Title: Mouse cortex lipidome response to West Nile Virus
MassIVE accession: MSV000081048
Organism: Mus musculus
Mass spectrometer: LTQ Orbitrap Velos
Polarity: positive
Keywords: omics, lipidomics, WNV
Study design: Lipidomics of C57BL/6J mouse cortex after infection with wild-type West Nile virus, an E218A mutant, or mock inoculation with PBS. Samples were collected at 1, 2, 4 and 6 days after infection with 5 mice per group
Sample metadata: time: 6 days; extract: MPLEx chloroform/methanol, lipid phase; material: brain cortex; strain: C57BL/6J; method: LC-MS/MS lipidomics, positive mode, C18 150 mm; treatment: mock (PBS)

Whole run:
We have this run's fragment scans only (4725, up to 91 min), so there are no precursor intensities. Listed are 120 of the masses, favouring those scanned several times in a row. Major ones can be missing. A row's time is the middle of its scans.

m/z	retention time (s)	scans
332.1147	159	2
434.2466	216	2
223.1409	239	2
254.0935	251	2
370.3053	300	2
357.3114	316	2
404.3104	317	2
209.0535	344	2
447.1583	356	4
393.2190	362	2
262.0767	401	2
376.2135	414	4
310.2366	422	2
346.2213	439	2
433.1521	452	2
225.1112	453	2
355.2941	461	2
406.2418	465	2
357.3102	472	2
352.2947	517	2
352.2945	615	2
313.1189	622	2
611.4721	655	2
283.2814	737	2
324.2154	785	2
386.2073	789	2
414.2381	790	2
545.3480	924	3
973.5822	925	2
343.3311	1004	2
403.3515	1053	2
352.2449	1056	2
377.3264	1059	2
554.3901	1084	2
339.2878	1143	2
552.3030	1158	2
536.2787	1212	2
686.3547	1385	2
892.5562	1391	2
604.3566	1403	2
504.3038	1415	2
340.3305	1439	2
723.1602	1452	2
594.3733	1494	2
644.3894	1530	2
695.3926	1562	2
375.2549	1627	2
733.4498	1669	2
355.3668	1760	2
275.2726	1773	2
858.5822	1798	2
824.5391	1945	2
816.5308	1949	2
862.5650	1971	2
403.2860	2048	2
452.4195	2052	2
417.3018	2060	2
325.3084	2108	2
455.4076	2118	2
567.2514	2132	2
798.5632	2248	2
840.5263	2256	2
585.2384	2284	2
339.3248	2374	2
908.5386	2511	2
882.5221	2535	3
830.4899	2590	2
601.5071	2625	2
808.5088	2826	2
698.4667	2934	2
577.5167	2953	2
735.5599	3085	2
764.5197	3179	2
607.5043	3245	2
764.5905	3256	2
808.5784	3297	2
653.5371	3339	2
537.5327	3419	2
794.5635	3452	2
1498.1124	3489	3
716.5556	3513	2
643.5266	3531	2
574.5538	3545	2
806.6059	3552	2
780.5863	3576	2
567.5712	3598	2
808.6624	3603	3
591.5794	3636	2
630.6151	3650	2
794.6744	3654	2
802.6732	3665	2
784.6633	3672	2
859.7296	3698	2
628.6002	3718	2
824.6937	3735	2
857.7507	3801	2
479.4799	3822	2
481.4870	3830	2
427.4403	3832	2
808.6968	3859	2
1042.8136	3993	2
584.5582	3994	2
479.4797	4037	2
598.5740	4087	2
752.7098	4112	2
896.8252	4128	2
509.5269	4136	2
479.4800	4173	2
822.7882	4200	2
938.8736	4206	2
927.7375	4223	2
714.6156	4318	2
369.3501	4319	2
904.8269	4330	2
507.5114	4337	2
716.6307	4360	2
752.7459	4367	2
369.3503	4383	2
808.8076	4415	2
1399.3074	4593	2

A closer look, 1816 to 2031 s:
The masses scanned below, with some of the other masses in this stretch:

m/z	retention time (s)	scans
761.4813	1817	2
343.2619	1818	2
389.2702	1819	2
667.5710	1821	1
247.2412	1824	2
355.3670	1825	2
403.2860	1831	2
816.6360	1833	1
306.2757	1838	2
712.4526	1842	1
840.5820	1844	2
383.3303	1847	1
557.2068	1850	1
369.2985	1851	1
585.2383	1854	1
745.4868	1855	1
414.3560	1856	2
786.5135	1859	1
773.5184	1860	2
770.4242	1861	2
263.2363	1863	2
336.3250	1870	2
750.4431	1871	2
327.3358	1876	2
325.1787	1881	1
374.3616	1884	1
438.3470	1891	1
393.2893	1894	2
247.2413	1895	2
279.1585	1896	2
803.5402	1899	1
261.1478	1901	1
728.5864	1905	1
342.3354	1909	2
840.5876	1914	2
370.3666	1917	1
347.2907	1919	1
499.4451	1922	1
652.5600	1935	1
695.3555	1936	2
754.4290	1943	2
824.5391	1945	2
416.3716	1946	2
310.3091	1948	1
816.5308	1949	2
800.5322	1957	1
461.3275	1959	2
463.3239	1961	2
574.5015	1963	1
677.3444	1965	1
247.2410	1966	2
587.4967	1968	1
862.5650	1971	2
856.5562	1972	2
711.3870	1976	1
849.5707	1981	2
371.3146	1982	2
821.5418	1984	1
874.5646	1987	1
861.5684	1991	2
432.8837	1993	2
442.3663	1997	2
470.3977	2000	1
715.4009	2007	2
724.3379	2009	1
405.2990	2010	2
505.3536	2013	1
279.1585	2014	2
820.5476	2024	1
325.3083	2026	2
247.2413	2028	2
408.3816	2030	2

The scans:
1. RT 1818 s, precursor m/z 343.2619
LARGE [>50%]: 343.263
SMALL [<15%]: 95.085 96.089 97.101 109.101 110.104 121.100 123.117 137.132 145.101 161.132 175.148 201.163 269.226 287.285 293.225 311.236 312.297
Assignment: A weak lead: FA 22:6 methyl ester, C23H34O2, [M+H]+. (p = 0.57).
Peaks: 95.085 = C7H11+; 97.101 = C7H13+; 109.101 = C8H13+; 121.100 = C9H13+; 123.117 = C9H15+; 137.132 = C10H17+; 145.101 = C11H13+; 161.132 = C12H17+; 175.148 = C13H19+; 201.163 = C15H21+; 269.226 = C20H29+ loss of C3H6O2; 293.225 = C22H29+; 311.236 = C22H31O+ loss of CH4O; 343.263 = C23H35O2+ (precursor)

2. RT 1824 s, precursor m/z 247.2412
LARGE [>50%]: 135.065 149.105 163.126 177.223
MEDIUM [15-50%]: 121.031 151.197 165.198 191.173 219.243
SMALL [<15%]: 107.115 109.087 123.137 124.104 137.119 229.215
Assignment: Composition C18H31+; not identified further. This scan alone may not settle the call. Much of the strong signal is not assigned to this ion.

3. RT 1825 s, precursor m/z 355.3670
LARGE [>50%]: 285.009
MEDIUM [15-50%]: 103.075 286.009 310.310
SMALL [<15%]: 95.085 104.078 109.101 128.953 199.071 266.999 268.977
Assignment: Likely siloxane background ion. (p = 0.95)

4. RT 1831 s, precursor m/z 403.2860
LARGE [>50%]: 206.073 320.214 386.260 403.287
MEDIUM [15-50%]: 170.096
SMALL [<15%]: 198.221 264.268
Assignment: Mass differences fit NH3 to 386.260. Tentative formulas, best first: C25H40ClN2+, score 0.52. The first would be C25H39ClN2 as [M+H]+. Under C25H40ClN2+: peaks explained: 386.260 C25H37ClN+, 320.214 C20H31ClN+, 264.268 C18H34N+, 206.073 C12H13ClN+, 198.221 C13H28N+, 170.096 C12H12N+.

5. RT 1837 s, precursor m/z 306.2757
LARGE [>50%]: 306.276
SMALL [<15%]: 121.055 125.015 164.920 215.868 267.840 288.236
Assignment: Ion formula probably C18H37NNaO+. This ion alone may not settle the call.

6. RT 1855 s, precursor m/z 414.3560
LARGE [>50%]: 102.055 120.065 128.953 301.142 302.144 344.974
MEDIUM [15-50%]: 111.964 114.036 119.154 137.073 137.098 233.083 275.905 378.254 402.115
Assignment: Ion formula probably C24H48NO4+.

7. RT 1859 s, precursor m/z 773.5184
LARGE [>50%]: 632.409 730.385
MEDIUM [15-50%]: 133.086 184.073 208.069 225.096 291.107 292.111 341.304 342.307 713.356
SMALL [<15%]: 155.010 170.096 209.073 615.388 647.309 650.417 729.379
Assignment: By mass alone: 170.096 C12H12N+, 133.086 C6H13O3+.

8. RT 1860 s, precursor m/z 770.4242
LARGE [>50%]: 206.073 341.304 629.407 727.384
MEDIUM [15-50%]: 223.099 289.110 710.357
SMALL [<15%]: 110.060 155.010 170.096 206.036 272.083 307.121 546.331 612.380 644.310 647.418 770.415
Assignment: Mass differences fit C2H8NO4P to 629.407. By mass alone: 170.096 C12H12N+, 110.060 C6H8NO+.

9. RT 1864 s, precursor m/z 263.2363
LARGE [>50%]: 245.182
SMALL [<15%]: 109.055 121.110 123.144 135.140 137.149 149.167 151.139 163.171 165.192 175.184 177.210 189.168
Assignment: Composition C18H31O+; not identified further. This scan alone may not settle the call. Much of the strong signal is not assigned to this ion.

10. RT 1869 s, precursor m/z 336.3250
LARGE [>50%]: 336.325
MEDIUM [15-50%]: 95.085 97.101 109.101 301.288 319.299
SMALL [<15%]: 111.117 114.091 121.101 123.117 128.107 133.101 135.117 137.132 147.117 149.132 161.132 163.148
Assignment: A weak lead: FA 22:2 amide, C22H41NO, [M+H]+. (p = 0.55).
Peaks: 95.085 = C7H11+; 97.101 = C7H13+; 109.101 = C8H13+; 111.117 = C8H15+; 114.091 = C6H12NO+; 121.101 = C9H13+; 123.117 = C9H15+; 128.107 = C7H14NO+; 133.101 = C10H13+; 135.117 = C10H15+; 137.132 = C10H17+; 147.117 = C11H15+; 149.132 = C11H17+; 161.132 = C12H17+; 163.148 = C12H19+; 301.288 = C22H37+ loss of H2O + NH3; 319.299 = C22H39O+ loss of NH3; 336.325 = C22H42NO+ (precursor)

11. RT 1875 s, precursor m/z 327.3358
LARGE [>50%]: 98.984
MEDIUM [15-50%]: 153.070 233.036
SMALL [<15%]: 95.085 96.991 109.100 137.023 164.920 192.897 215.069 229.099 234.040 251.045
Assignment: By mass alone: 109.100 C8H13+, 95.085 C7H11+.

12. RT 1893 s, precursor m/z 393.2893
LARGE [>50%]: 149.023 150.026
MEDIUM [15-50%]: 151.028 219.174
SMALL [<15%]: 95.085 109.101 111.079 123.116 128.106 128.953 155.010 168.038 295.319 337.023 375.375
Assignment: By mass alone: 123.116 C9H15+, 109.101 C8H13+, 95.085 C7H11+.

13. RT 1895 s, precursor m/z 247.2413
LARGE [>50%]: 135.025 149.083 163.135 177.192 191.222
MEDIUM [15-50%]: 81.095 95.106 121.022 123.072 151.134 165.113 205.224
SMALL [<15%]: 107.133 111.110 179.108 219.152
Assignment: Composition C18H31+; not identified further. This scan alone may not settle the call. Much of the strong signal is not assigned to this ion.

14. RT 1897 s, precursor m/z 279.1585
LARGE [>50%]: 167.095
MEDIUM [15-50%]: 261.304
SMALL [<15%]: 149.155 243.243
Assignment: Composition C16H23O4+; not identified further. This scan alone may not settle the call. Much of the strong signal is not assigned to this ion.

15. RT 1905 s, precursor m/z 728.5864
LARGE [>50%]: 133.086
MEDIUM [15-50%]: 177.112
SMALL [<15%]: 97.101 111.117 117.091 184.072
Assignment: [M+NH4]+ of C38H78O11; a weak lead is CCCCCCCCCCCCCCCCCCOCCOCCOCCOCCOCCOCCOCCOCCOCCOCCO or something close to it. (p = 0.62). Likely class: Organooxygen compounds.
Peaks: 97.101 = C7H13+; 111.117 = C8H15+; 117.091 = C6H13O2+

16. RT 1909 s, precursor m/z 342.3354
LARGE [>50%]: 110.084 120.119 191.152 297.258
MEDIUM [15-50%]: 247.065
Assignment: Ion formula probably C21H44NO2+.

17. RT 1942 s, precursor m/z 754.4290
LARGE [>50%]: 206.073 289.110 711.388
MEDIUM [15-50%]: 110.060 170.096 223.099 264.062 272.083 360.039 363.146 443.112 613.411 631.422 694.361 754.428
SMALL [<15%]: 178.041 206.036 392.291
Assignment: Mass differences fit C2H8NO4P to 613.411. By mass alone: 170.096 C12H12N+, 110.060 C6H8NO+.

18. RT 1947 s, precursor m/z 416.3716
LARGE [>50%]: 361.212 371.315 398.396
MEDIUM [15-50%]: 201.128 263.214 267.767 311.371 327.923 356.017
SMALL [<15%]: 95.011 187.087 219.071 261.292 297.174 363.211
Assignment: Composition C24H50NO4+; not identified further. This scan alone may not settle the call.

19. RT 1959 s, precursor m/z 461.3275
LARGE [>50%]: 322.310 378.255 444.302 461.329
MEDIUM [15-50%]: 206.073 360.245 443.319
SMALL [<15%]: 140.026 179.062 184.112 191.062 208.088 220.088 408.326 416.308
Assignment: Mass differences fit NH3 to 444.302, H2O to 443.319. Tentative formulas, best first: C28H46ClN2O+, score 0.55. The first would be C28H45ClN2O as [M+H]+. Under C28H46ClN2O+: assigned product ions: 444.302 C28H43ClNO+, 443.319 C28H44ClN2+, 416.308 C27H43ClN+, 378.255 C23H37ClNO+, 360.245 C23H35ClN+, 322.310 C21H40NO+, 220.088 C13H15ClN+, 208.088 C12H15ClN+, 206.073 C12H13ClN+, 191.062 C12H12Cl+, 184.112 C13H14N+, 179.062 C11H12Cl+, 140.026 C7H7ClN+.

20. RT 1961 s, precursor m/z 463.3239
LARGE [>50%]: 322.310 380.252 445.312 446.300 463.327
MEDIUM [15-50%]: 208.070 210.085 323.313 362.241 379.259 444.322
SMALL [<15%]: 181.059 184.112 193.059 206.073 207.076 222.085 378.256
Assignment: Mass differences fit NH3 to 446.300. Tentative formulas, best first: C23H44N4NaO4+, score 0.48.

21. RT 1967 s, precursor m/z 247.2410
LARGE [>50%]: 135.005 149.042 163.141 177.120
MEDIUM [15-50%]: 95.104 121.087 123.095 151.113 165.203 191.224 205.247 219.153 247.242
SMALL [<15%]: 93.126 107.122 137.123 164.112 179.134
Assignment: Composition C18H31+; not identified further. This scan alone may not settle the call. Much of the strong signal is not assigned to this ion.

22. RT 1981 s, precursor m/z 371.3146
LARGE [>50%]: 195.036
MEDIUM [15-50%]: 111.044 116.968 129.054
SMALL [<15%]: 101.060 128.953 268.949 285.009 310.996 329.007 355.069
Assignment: Composition C22H43O4+; not identified further. Much of the strong signal is not assigned to this ion.

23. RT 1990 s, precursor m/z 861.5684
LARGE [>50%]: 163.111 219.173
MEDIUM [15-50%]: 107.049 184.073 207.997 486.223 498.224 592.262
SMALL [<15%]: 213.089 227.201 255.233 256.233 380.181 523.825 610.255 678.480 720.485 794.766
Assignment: By mass alone: 163.111 C11H15O+, 107.049 C7H7O+.

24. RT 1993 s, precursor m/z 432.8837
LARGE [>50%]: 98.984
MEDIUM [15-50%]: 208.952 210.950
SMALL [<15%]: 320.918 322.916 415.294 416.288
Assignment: Likely inorganic or metal-containing ion. (p = 0.80)

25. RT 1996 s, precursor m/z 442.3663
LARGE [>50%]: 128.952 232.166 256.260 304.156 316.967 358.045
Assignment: Ion formula probably C29H48NO2+. This scan alone may not settle the call. Much of the strong signal is not assigned to this ion.

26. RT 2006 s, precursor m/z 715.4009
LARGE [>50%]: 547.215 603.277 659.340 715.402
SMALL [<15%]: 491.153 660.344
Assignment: Mass differences fit C4H8 to 659.340. Tentative formulas, best first: C40H59O11+, score 0.58; C38H60NaO11+, score 0.09. The first would be C40H58O11 as [M+H]+. Under C40H59O11+: fragment formulas: 659.340 C36H51O11+, 603.277 C32H43O11+, 547.215 C28H35O11+, 491.153 C24H27O11+.

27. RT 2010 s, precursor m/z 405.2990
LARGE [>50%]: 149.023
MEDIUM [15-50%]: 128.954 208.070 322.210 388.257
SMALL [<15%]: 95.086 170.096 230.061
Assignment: Ion formula probably C25H41O4+. (p = 0.66).
Peaks: 95.086 = C7H11+; 149.023 = C8H5O3+

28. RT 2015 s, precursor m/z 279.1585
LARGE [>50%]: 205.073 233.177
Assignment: Composition C16H23O4+; not identified further. This scan alone may not settle the call.

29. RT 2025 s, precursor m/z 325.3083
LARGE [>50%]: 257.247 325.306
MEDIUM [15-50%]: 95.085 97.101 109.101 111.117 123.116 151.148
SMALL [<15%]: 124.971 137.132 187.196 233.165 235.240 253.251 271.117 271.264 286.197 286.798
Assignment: Ion formula probably C21H41O2+. (p = 0.79).
Peaks: 95.085 = C7H11+; 97.101 = C7H13+; 109.101 = C8H13+; 111.117 = C8H15+; 123.116 = C9H15+; 137.132 = C10H17+; 151.148 = C11H19+; 257.247 = C16H33O2+ loss of C5H8; 271.264 = C17H35O2+ loss of C4H6; 325.306 = C21H41O2+ (precursor)

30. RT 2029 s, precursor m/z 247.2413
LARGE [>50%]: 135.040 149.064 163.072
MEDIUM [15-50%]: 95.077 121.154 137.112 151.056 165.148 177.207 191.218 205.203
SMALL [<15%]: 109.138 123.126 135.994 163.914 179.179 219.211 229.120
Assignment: Composition C18H31+; not identified further. This scan alone may not settle the call. Much of the strong signal is not assigned to this ion.

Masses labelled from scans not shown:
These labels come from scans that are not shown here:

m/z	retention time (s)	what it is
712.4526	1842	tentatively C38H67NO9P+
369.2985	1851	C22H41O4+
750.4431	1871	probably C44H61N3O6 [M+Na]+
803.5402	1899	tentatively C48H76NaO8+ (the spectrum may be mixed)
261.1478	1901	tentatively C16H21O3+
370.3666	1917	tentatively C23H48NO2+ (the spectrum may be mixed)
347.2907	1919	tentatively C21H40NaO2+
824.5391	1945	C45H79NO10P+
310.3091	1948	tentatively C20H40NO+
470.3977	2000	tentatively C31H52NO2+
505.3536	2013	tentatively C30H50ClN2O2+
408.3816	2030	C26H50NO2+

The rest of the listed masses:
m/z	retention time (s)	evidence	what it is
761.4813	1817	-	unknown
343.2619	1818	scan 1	tentatively FA 22:6 methyl ester, C23H34O2 [M+H]+
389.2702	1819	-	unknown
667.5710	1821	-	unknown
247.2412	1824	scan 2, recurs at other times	probably C18H31+ (the spectrum may be mixed) (perhaps background, or a peak's tail)
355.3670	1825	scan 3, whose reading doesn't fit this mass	unknown
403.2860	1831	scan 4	unknown
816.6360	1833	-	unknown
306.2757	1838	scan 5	tentatively C18H37NNaO+
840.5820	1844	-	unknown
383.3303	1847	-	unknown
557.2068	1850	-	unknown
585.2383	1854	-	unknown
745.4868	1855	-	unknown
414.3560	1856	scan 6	tentatively C24H48NO4+
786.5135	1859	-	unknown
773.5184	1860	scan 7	unknown
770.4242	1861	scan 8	unknown
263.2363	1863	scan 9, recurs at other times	probably C18H31O+ (the spectrum may be mixed) (perhaps background, or a peak's tail)
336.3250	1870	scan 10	tentatively FA 22:2 amide, C22H41NO [M+H]+, usually a lab contaminant
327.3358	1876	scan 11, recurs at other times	unknown (perhaps background, or a peak's tail)
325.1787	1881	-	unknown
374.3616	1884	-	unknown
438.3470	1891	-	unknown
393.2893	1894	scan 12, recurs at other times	unknown (perhaps background, or a peak's tail)
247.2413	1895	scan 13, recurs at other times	probably C18H31+ (the spectrum may be mixed) (perhaps background, or a peak's tail)
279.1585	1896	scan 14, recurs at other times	probably C16H23O4+ (the spectrum may be mixed) (perhaps background, or a peak's tail)
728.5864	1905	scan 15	tentatively CCCCCCCCCCCCCCCCCCOCCOCCOCCOCCOCCOCCOCCOCCOCCOCCO or an isomer, C38H78O11 [M+NH4]+, usually a lab contaminant
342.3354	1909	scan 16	tentatively C21H44NO2+
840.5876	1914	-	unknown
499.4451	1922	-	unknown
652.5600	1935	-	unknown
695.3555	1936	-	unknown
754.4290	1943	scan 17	unknown
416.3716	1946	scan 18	probably C24H50NO4+
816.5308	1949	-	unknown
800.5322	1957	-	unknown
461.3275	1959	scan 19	unknown
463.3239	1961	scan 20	unknown
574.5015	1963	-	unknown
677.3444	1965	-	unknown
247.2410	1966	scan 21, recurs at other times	probably C18H31+ (the spectrum may be mixed) (perhaps background, or a peak's tail)
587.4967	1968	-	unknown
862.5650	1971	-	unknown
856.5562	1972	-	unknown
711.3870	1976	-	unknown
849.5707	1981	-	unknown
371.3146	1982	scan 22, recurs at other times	probably C22H43O4+ (the spectrum may be mixed) (perhaps background, or a peak's tail)
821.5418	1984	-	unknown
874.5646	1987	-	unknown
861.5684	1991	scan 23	unknown
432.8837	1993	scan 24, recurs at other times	probably an inorganic or metal-containing ion (perhaps background, or a peak's tail)
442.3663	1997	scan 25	tentatively C29H48NO2+ (the spectrum may be mixed)
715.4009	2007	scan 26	unknown
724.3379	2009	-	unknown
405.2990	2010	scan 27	tentatively C25H41O4+
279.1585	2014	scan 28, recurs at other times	probably C16H23O4+ (perhaps background, or a peak's tail)
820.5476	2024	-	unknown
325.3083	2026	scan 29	tentatively C21H41O2+
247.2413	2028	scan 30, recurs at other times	probably C18H31+ (the spectrum may be mixed) (perhaps background, or a peak's tail)